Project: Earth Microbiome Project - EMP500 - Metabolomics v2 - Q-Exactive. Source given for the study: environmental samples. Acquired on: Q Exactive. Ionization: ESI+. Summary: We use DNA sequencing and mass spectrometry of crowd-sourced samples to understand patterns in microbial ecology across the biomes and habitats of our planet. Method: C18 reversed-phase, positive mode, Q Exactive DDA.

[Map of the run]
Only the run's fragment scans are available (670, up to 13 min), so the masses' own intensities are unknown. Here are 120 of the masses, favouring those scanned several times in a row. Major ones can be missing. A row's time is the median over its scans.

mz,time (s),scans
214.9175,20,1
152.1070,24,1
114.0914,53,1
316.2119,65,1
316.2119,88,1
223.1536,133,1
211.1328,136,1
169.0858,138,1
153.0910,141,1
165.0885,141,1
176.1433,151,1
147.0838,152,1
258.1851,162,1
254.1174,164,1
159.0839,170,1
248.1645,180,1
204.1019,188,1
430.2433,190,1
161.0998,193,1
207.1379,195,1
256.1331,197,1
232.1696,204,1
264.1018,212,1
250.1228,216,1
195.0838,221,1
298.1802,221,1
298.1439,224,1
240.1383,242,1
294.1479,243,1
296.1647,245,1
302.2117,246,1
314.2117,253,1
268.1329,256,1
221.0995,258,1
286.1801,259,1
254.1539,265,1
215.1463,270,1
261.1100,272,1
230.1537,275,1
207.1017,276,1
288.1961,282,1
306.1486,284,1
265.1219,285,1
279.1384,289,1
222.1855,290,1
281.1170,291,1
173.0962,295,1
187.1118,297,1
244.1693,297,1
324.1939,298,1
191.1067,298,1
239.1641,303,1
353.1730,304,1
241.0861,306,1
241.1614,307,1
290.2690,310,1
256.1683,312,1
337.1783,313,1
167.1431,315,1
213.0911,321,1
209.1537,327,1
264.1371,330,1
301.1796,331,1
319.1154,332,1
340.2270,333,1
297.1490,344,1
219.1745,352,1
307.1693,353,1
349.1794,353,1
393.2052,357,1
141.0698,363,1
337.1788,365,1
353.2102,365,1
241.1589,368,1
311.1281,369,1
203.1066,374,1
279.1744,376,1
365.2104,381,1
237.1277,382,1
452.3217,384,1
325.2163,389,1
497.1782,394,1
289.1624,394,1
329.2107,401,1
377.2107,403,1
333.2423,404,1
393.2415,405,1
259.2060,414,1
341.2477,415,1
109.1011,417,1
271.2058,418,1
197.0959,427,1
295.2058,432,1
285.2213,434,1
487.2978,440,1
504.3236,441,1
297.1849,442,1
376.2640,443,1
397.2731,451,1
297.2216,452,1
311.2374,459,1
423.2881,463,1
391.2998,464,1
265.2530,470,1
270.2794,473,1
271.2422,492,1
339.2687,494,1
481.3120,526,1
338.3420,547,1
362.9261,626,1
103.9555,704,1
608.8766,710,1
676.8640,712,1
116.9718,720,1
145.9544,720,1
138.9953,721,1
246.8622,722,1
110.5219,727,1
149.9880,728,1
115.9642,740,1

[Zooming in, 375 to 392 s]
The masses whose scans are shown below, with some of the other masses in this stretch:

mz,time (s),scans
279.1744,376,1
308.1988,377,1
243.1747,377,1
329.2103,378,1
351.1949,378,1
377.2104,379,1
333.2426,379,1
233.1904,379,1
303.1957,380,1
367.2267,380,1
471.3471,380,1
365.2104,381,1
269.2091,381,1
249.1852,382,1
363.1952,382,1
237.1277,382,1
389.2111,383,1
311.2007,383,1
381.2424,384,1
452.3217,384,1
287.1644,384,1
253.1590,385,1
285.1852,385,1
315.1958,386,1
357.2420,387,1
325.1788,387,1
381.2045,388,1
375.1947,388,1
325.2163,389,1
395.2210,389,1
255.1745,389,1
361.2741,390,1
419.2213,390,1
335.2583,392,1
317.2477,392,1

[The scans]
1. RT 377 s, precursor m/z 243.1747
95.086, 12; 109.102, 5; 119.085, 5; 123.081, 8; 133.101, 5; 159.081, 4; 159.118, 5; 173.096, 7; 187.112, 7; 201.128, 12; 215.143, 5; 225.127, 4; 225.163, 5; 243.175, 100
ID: The ion is C17H23O+.
Fragment ions: 95.086 C7H11+; 109.102 C8H13+; 119.085 C9H11+; 123.081 C8H11O+; 133.101 C10H13+; 159.081 C11H11O+; 159.118 C12H15+; 173.096 C12H13O+; 187.112 C13H15O+; 201.128 C14H17O+; 215.143 C15H19O+; 225.163 C17H21+; 243.175 C17H23O+ (precursor)

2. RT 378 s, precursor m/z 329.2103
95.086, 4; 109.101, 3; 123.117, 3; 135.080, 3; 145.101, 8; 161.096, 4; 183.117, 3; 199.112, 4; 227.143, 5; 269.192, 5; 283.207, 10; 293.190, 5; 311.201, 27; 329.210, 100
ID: Tentative composition C21H29O3+. This scan alone may not settle the call.
Fragment ions: 95.086 C7H11+; 109.101 C8H13+; 123.117 C9H15+; 135.080 C9H11O+; 145.101 C11H13+; 161.096 C11H13O+; 183.117 C14H15+; 199.112 C14H15O+; 227.143 C16H19O+; 283.207 C20H27O+; 293.190 C21H25O+; 311.201 C21H27O2+; 329.210 C21H29O3+ (precursor)

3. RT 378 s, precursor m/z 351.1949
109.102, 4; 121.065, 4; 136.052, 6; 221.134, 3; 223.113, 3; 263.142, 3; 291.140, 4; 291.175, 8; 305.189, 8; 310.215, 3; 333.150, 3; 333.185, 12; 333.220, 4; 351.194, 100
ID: The ion is best explained as C23H27O3+.
Fragment ions: 109.102 C8H13+; 121.065 C8H9O+; 136.052 C8H8O2+•; 223.113 C16H15O+; 291.175 C21H23O+; 305.189 C22H25O+; 333.185 C23H25O2+; 351.194 C23H27O3+ (precursor)

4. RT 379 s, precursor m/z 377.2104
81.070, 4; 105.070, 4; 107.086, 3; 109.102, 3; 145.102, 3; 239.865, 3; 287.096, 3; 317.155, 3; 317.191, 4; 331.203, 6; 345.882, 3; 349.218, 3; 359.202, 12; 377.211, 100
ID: Low-mass fragments fit 107.086 C8H11+, 105.070 C8H9+, 81.070 C6H9+. No formula scored well. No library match.

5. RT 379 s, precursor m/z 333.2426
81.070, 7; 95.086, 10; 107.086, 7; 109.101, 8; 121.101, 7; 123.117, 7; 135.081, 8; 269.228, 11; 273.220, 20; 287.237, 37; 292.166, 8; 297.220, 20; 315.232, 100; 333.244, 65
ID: The ion is C21H33O3+.
Fragment ions: 81.070 C6H9+; 95.086 C7H11+; 107.086 C8H11+; 109.101 C8H13+; 121.101 C9H13+; 123.117 C9H15+; 135.081 C9H11O+; 273.220 C19H29O+; 287.237 C20H31O+; 297.220 C21H29O+; 315.232 C21H31O2+; 333.244 C21H33O3+ (precursor)

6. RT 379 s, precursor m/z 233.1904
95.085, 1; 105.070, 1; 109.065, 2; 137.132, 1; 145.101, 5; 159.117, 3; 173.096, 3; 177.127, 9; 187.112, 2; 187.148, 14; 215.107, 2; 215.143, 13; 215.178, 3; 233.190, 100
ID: The ion is C16H25O+.
Fragment ions: 95.085 C7H11+; 105.070 C8H9+; 109.065 C7H9O+; 137.132 C10H17+; 145.101 C11H13+; 159.117 C12H15+; 177.127 C12H17O+; 187.148 C14H19+; 233.190 C16H25O+ (precursor)

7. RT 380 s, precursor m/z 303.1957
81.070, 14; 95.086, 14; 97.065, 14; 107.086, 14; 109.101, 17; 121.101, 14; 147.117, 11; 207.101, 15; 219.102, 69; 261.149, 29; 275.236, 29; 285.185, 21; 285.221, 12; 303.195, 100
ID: The ion is C19H27O3+.
Fragment ions: 81.070 C6H9+; 95.086 C7H11+; 97.065 C6H9O+; 107.086 C8H11+; 109.101 C8H13+; 121.101 C9H13+; 147.117 C11H15+; 207.101 C12H15O3+; 219.102 C13H15O3+; 261.149 C16H21O3+; 285.185 C19H25O2+; 303.195 C19H27O3+ (precursor)

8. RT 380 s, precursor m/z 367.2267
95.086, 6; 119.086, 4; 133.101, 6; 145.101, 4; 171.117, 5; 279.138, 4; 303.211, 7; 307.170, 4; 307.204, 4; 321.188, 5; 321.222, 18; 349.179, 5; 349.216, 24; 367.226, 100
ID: The ion is C24H31O3+.
Fragment ions: 95.086 C7H11+; 119.086 C9H11+; 133.101 C10H13+; 145.101 C11H13+; 171.117 C13H15+; 279.138 C19H19O2+; 303.211 C23H27+; 307.170 C21H23O2+; 321.222 C23H29O+; 349.216 C24H29O2+; 367.226 C24H31O3+ (precursor)

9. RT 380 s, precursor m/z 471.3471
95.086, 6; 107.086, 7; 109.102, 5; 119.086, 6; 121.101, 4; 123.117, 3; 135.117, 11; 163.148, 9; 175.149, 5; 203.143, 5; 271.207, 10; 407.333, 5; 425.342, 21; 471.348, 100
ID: The ion is C30H47O4+.
Fragment ions: 95.086 C7H11+; 107.086 C8H11+; 109.102 C8H13+; 119.086 C9H11+; 121.101 C9H13+; 123.117 C9H15+; 135.117 C10H15+; 163.148 C12H19+; 175.149 C13H19+; 203.143 C14H19O+; 271.207 C19H27O+; 425.342 C29H45O2+; 471.348 C30H47O4+ (precursor)

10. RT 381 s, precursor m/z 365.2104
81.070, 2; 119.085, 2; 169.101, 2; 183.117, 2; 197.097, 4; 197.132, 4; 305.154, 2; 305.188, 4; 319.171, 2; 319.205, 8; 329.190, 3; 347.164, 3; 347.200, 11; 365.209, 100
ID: Tentative composition C24H29O3+.
Fragment ions: 81.070 C6H9+; 119.085 C9H11+; 169.101 C13H13+; 183.117 C14H15+; 197.097 C14H13O+; 197.132 C15H17+; 305.154 C21H21O2+; 319.205 C23H27O+; 329.190 C24H25O+; 347.200 C24H27O2+; 365.209 C24H29O3+ (precursor)

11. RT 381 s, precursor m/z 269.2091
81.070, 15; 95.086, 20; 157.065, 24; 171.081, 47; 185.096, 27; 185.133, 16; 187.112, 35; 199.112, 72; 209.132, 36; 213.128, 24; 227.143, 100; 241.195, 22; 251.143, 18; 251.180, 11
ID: No formula scored well. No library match.

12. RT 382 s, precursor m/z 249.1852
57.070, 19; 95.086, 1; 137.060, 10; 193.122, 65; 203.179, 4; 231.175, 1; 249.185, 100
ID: The ion is C16H25O2+.
Fragment ions: 57.070 C4H9+; 137.060 C8H9O2+; 193.122 C12H17O2+; 203.179 C15H23+; 249.185 C16H25O2+ (precursor)

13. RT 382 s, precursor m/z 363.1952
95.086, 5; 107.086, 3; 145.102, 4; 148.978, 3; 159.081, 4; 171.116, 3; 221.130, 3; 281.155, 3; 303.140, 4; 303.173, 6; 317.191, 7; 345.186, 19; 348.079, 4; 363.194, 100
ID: The ion is C24H27O3+.
Fragment ions: 95.086 C7H11+; 107.086 C8H11+; 145.102 C11H13+; 159.081 C11H11O+; 171.116 C13H15+; 317.191 C23H25O+; 345.186 C24H25O2+; 363.194 C24H27O3+ (precursor)
Ranked candidates for C24H26O3 [M+H]+: CC12C=CC(=O)C=C1C1CC1C1C2C=CC2(C)C1C1CC1C21CCC(=O)O1 (0.05); CC1(C)CCC(C)(C)c2cc(C(=CC3=CCC(=C=O)C=C3)C(=O)O)ccc21 (0.05); other (0.90)

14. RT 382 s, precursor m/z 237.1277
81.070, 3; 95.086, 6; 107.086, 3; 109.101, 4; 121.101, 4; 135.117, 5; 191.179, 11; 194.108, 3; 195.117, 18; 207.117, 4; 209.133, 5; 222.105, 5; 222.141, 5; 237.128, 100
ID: Tentative composition C17H17O+.
Fragment ions: 81.070 C6H9+; 95.086 C7H11+; 107.086 C8H11+; 121.101 C9H13+; 194.108 C15H14+•; 195.117 C15H15+; 207.117 C16H15+; 209.133 C16H17+; 222.105 C16H14O+•; 237.128 C17H17O+ (precursor)

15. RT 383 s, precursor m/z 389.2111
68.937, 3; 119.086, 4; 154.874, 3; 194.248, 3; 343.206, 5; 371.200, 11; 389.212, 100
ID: Tentative composition C26H29O3+.
Fragment ions: 119.086 C9H11+; 343.206 C25H27O+; 371.200 C26H27O2+; 389.212 C26H29O3+ (precursor)
Ranked candidates for C26H28O3 [M+H]+: CCc1c(-c2cccc(C=O)c2)cccc1C12CC3CC(C1)C(C(=O)O)C(C3)C2 (0.20); CCCOc1ccc(-c2ccc(-c3cccc(C)c3)c(C)c2)c(CCC(=O)O)c1 (0.04); other (0.76)

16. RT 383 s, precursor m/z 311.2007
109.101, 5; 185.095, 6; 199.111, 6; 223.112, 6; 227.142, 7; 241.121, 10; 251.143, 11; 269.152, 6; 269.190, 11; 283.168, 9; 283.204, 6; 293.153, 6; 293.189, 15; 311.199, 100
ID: The ion is C21H27O2+.
Fragment ions: 109.101 C8H13+; 223.112 C16H15O+; 227.142 C16H19O+; 251.143 C18H19O+; 269.190 C19H25O+; 311.199 C21H27O2+ (precursor)

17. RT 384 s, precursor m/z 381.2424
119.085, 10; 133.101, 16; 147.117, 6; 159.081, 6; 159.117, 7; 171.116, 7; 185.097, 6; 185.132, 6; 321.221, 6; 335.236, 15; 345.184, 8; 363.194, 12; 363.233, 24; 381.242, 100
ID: The ion is C25H33O3+.
Fragment ions: 119.085 C9H11+; 133.101 C10H13+; 147.117 C11H15+; 159.081 C11H11O+; 159.117 C12H15+; 171.116 C13H15+; 185.097 C13H13O+; 185.132 C14H17+; 321.221 C23H29O+; 335.236 C24H31O+; 363.233 C25H31O2+; 381.242 C25H33O3+ (precursor)

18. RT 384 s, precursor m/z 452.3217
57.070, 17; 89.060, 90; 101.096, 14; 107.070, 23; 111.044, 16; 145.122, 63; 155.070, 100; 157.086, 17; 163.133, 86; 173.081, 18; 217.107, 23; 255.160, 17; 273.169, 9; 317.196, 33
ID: [M+NH4]+ of C22H42O8, probably Bis[2-(2-butoxyethoxy)ethyl] hexandioate, CCCCOCCOCCOC(=O)CCCCC(=O)OCCOCCOCCCC.
Fragment ions: 57.070 C4H9+ (piece *CCCC); 89.060 C4H9O2+; 101.096 C6H13O+ (piece *CCOCCCC); 107.070 C4H11O3+; 111.044 C6H7O2+; 145.122 C8H17O2+ (piece *CCOCCOCCCC); 155.070 C8H11O3+; 157.086 C8H13O3+; 163.133 C8H19O3+ (piece *OCCOCCOCCCC); 173.081 C8H13O4+; 217.107 C10H17O5+
Ranked candidates for C22H42O8 [M+NH4]+: Bis[2-(2-butoxyethoxy)ethyl] hexandioate, CCCCOCCOCCOC(=O)CCCCC(=O)OCCOCCOCCCC (0.71); bis[2-(2-butoxyethoxy)ethyl] 2-propylpropanedioate, CCCCOCCOCCOC(=O)C(CCC)C(=O)OCCOCCOCCCC (0.03); other (0.26)

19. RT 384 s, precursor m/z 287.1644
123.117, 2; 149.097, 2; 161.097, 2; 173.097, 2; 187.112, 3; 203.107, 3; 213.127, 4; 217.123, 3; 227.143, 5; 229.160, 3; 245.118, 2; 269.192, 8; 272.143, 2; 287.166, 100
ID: Tentative composition C18H23O3+.
Fragment ions: 123.117 C9H15+; 149.097 C10H13O+; 161.097 C11H13O+; 187.112 C13H15O+; 203.107 C13H15O2+; 213.127 C15H17O+; 217.123 C14H17O2+; 227.143 C16H19O+; 245.118 C15H17O3+; 287.166 C18H23O3+ (precursor)

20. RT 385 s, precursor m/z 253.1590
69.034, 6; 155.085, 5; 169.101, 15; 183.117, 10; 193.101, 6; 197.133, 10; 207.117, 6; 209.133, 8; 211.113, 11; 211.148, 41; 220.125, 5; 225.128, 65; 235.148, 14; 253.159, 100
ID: The ion is C18H21O+.
Fragment ions: 69.034 C4H5O+; 155.085 C12H11+; 169.101 C13H13+; 183.117 C14H15+; 193.101 C15H13+; 197.133 C15H17+; 207.117 C16H15+; 209.133 C16H17+; 211.148 C16H19+; 225.128 C16H17O+; 235.148 C18H19+; 253.159 C18H21O+ (precursor)

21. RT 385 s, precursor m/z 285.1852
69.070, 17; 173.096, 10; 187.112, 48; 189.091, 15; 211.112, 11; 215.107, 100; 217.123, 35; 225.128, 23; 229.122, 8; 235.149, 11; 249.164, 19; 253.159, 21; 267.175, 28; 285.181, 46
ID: The ion is C19H25O2+.
Fragment ions: 69.070 C5H9+; 173.096 C12H13O+; 187.112 C13H15O+; 189.091 C12H13O2+; 211.112 C15H15O+; 215.107 C14H15O2+; 217.123 C14H17O2+; 225.128 C16H17O+; 229.122 C15H17O2+; 235.149 C18H19+; 249.164 C19H21+; 253.159 C18H21O+; 267.175 C19H23O+

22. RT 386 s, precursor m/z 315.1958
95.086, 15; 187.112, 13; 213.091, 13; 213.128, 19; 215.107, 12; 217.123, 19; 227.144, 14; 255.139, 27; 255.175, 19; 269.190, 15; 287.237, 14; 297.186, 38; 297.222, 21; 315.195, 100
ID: The ion is C20H27O3+.
Fragment ions: 95.086 C7H11+; 187.112 C13H15O+; 213.091 C14H13O2+; 213.128 C15H17O+; 215.107 C14H15O2+; 217.123 C14H17O2+; 227.144 C16H19O+; 255.139 C17H19O2+; 255.175 C18H23O+; 269.190 C19H25O+; 297.186 C20H25O2+; 315.195 C20H27O3+ (precursor)

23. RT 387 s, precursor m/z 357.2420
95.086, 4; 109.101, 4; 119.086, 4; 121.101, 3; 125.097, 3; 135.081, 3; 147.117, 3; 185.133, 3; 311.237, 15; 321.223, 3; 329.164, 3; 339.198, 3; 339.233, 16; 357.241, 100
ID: The ion is C23H33O3+.
Fragment ions: 95.086 C7H11+; 109.101 C8H13+; 119.086 C9H11+; 121.101 C9H13+; 125.097 C8H13O+; 135.081 C9H11O+; 147.117 C11H15+; 185.133 C14H17+; 311.237 C22H31O+; 357.241 C23H33O3+ (precursor)

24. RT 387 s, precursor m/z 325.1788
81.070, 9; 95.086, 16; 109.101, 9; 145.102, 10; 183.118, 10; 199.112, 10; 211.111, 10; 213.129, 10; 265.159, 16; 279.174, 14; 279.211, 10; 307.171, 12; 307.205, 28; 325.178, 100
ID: Tentative composition C19H26NaO3+. This ion alone may not settle the call.
Fragment ions: 81.070 C6H9+; 95.086 C7H11+; 109.101 C8H13+; 145.102 C11H13+; 199.112 C14H15O+; 211.111 C15H15O+; 265.159 C19H21O+; 325.178 C19H26NaO3+ (precursor)

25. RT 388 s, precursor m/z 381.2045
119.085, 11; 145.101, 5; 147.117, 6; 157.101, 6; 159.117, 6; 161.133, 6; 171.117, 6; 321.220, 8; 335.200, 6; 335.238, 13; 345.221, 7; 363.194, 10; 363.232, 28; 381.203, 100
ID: Tentative composition C22H30NaO4+. This ion alone may not settle the call.
Fragment ions: 119.085 C9H11+; 145.101 C11H13+; 147.117 C11H15+; 157.101 C12H13+; 159.117 C12H15+; 161.133 C12H17+; 171.117 C13H15+; 363.194 C22H28NaO3+; 381.203 C22H30NaO4+ (precursor)

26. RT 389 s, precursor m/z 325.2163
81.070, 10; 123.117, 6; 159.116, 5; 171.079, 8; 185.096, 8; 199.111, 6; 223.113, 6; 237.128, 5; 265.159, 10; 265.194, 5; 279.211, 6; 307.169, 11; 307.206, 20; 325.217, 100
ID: The ion is C22H29O2+.
Fragment ions: 81.070 C6H9+; 123.117 C9H15+; 159.116 C12H15+; 171.079 C12H11O+; 185.096 C13H13O+; 199.111 C14H15O+; 237.128 C17H17O+; 265.159 C19H21O+; 279.211 C21H27+; 307.206 C22H27O+; 325.217 C22H29O2+ (precursor)

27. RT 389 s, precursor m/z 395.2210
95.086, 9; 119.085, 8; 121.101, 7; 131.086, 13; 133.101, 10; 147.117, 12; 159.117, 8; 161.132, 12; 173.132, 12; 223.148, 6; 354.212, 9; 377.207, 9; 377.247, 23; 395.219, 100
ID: Low-mass fragments fit 173.132 C13H17+, 161.132 C12H17+, 159.117 C12H15+, 147.117 C11H15+, 133.101 C10H13+, 131.086 C10H11+, 121.101 C9H13+, 119.085 C9H11+, 95.086 C7H11+. No formula scored well. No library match.

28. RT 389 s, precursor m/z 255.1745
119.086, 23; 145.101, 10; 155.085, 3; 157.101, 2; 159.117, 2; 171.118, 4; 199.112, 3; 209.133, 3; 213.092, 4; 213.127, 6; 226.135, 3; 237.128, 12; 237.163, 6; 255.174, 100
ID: Tentative composition C18H23O+.
Fragment ions: 119.086 C9H11+; 145.101 C11H13+; 155.085 C12H11+; 157.101 C12H13+; 159.117 C12H15+; 171.118 C13H15+; 199.112 C14H15O+; 209.133 C16H17+; 213.127 C15H17O+; 226.135 C16H18O+•; 237.163 C18H21+; 255.174 C18H23O+ (precursor)

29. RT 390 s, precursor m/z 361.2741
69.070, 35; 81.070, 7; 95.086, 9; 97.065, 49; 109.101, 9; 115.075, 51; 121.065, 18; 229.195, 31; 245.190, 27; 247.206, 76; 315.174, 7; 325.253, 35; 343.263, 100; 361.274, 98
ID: The ion is C23H37O3+.
Fragment ions: 69.070 C5H9+; 81.070 C6H9+; 95.086 C7H11+; 97.065 C6H9O+; 109.101 C8H13+; 115.075 C6H11O2+; 121.065 C8H9O+; 229.195 C17H25+; 245.190 C17H25O+; 247.206 C17H27O+; 325.253 C23H33O+; 343.263 C23H35O2+; 361.274 C23H37O3+ (precursor)

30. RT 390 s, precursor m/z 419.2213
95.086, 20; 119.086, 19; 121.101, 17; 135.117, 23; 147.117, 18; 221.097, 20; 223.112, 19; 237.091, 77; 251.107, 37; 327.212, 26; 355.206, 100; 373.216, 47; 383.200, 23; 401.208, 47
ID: Precursor loses 2 H2O to 383.200, CH2O2 to 373.216, CH2O2 + H2O to 355.206. Formula candidates: C27H31O4+ 0.76; C19H35N2O6S+ 0.24. If C27H31O4+: fragment formulas: 383.200 C27H27O2+, 373.216 C26H29O2+, 355.206 C26H27O+, 327.212 C25H27+, 251.107 C17H15O2+, 237.091 C16H13O2+, 223.112 C16H15O+, 221.097 C16H13O+, 147.117 C11H15+, 135.117 C10H15+, 121.101 C9H13+, 119.086 C9H11+, 95.086 C7H11+. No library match.

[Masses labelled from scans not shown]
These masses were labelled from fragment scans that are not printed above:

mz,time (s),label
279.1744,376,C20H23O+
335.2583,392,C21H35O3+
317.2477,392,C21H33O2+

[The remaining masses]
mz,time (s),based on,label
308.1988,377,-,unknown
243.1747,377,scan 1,C17H23O+
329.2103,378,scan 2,tentatively C21H29O3+
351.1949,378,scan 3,C23H27O3+
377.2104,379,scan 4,unknown
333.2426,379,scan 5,C21H33O3+
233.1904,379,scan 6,C16H25O+
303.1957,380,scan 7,C19H27O3+
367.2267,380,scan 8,C24H31O3+
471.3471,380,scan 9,C30H47O4+
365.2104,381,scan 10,tentatively C24H29O3+
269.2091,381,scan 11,unknown
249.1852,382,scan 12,C16H25O2+
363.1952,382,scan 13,C24H27O3+
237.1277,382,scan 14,tentatively C17H17O+
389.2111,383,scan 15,tentatively C26H29O3+
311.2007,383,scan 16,C21H27O2+
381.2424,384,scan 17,C25H33O3+
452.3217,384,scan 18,"likely Bis[2-(2-butoxyethoxy)ethyl] hexandioate, C22H42O8 [M+NH4]+, usually a lab contaminant"
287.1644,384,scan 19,tentatively C18H23O3+
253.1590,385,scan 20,C18H21O+
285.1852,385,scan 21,C19H25O2+
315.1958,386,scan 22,C20H27O3+
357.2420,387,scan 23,C23H33O3+
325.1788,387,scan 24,tentatively C19H26NaO3+
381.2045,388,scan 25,tentatively C22H30NaO4+
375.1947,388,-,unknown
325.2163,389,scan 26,C22H29O2+
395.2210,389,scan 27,unknown
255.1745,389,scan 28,tentatively C18H23O+
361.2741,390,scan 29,C23H37O3+
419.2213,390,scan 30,unknown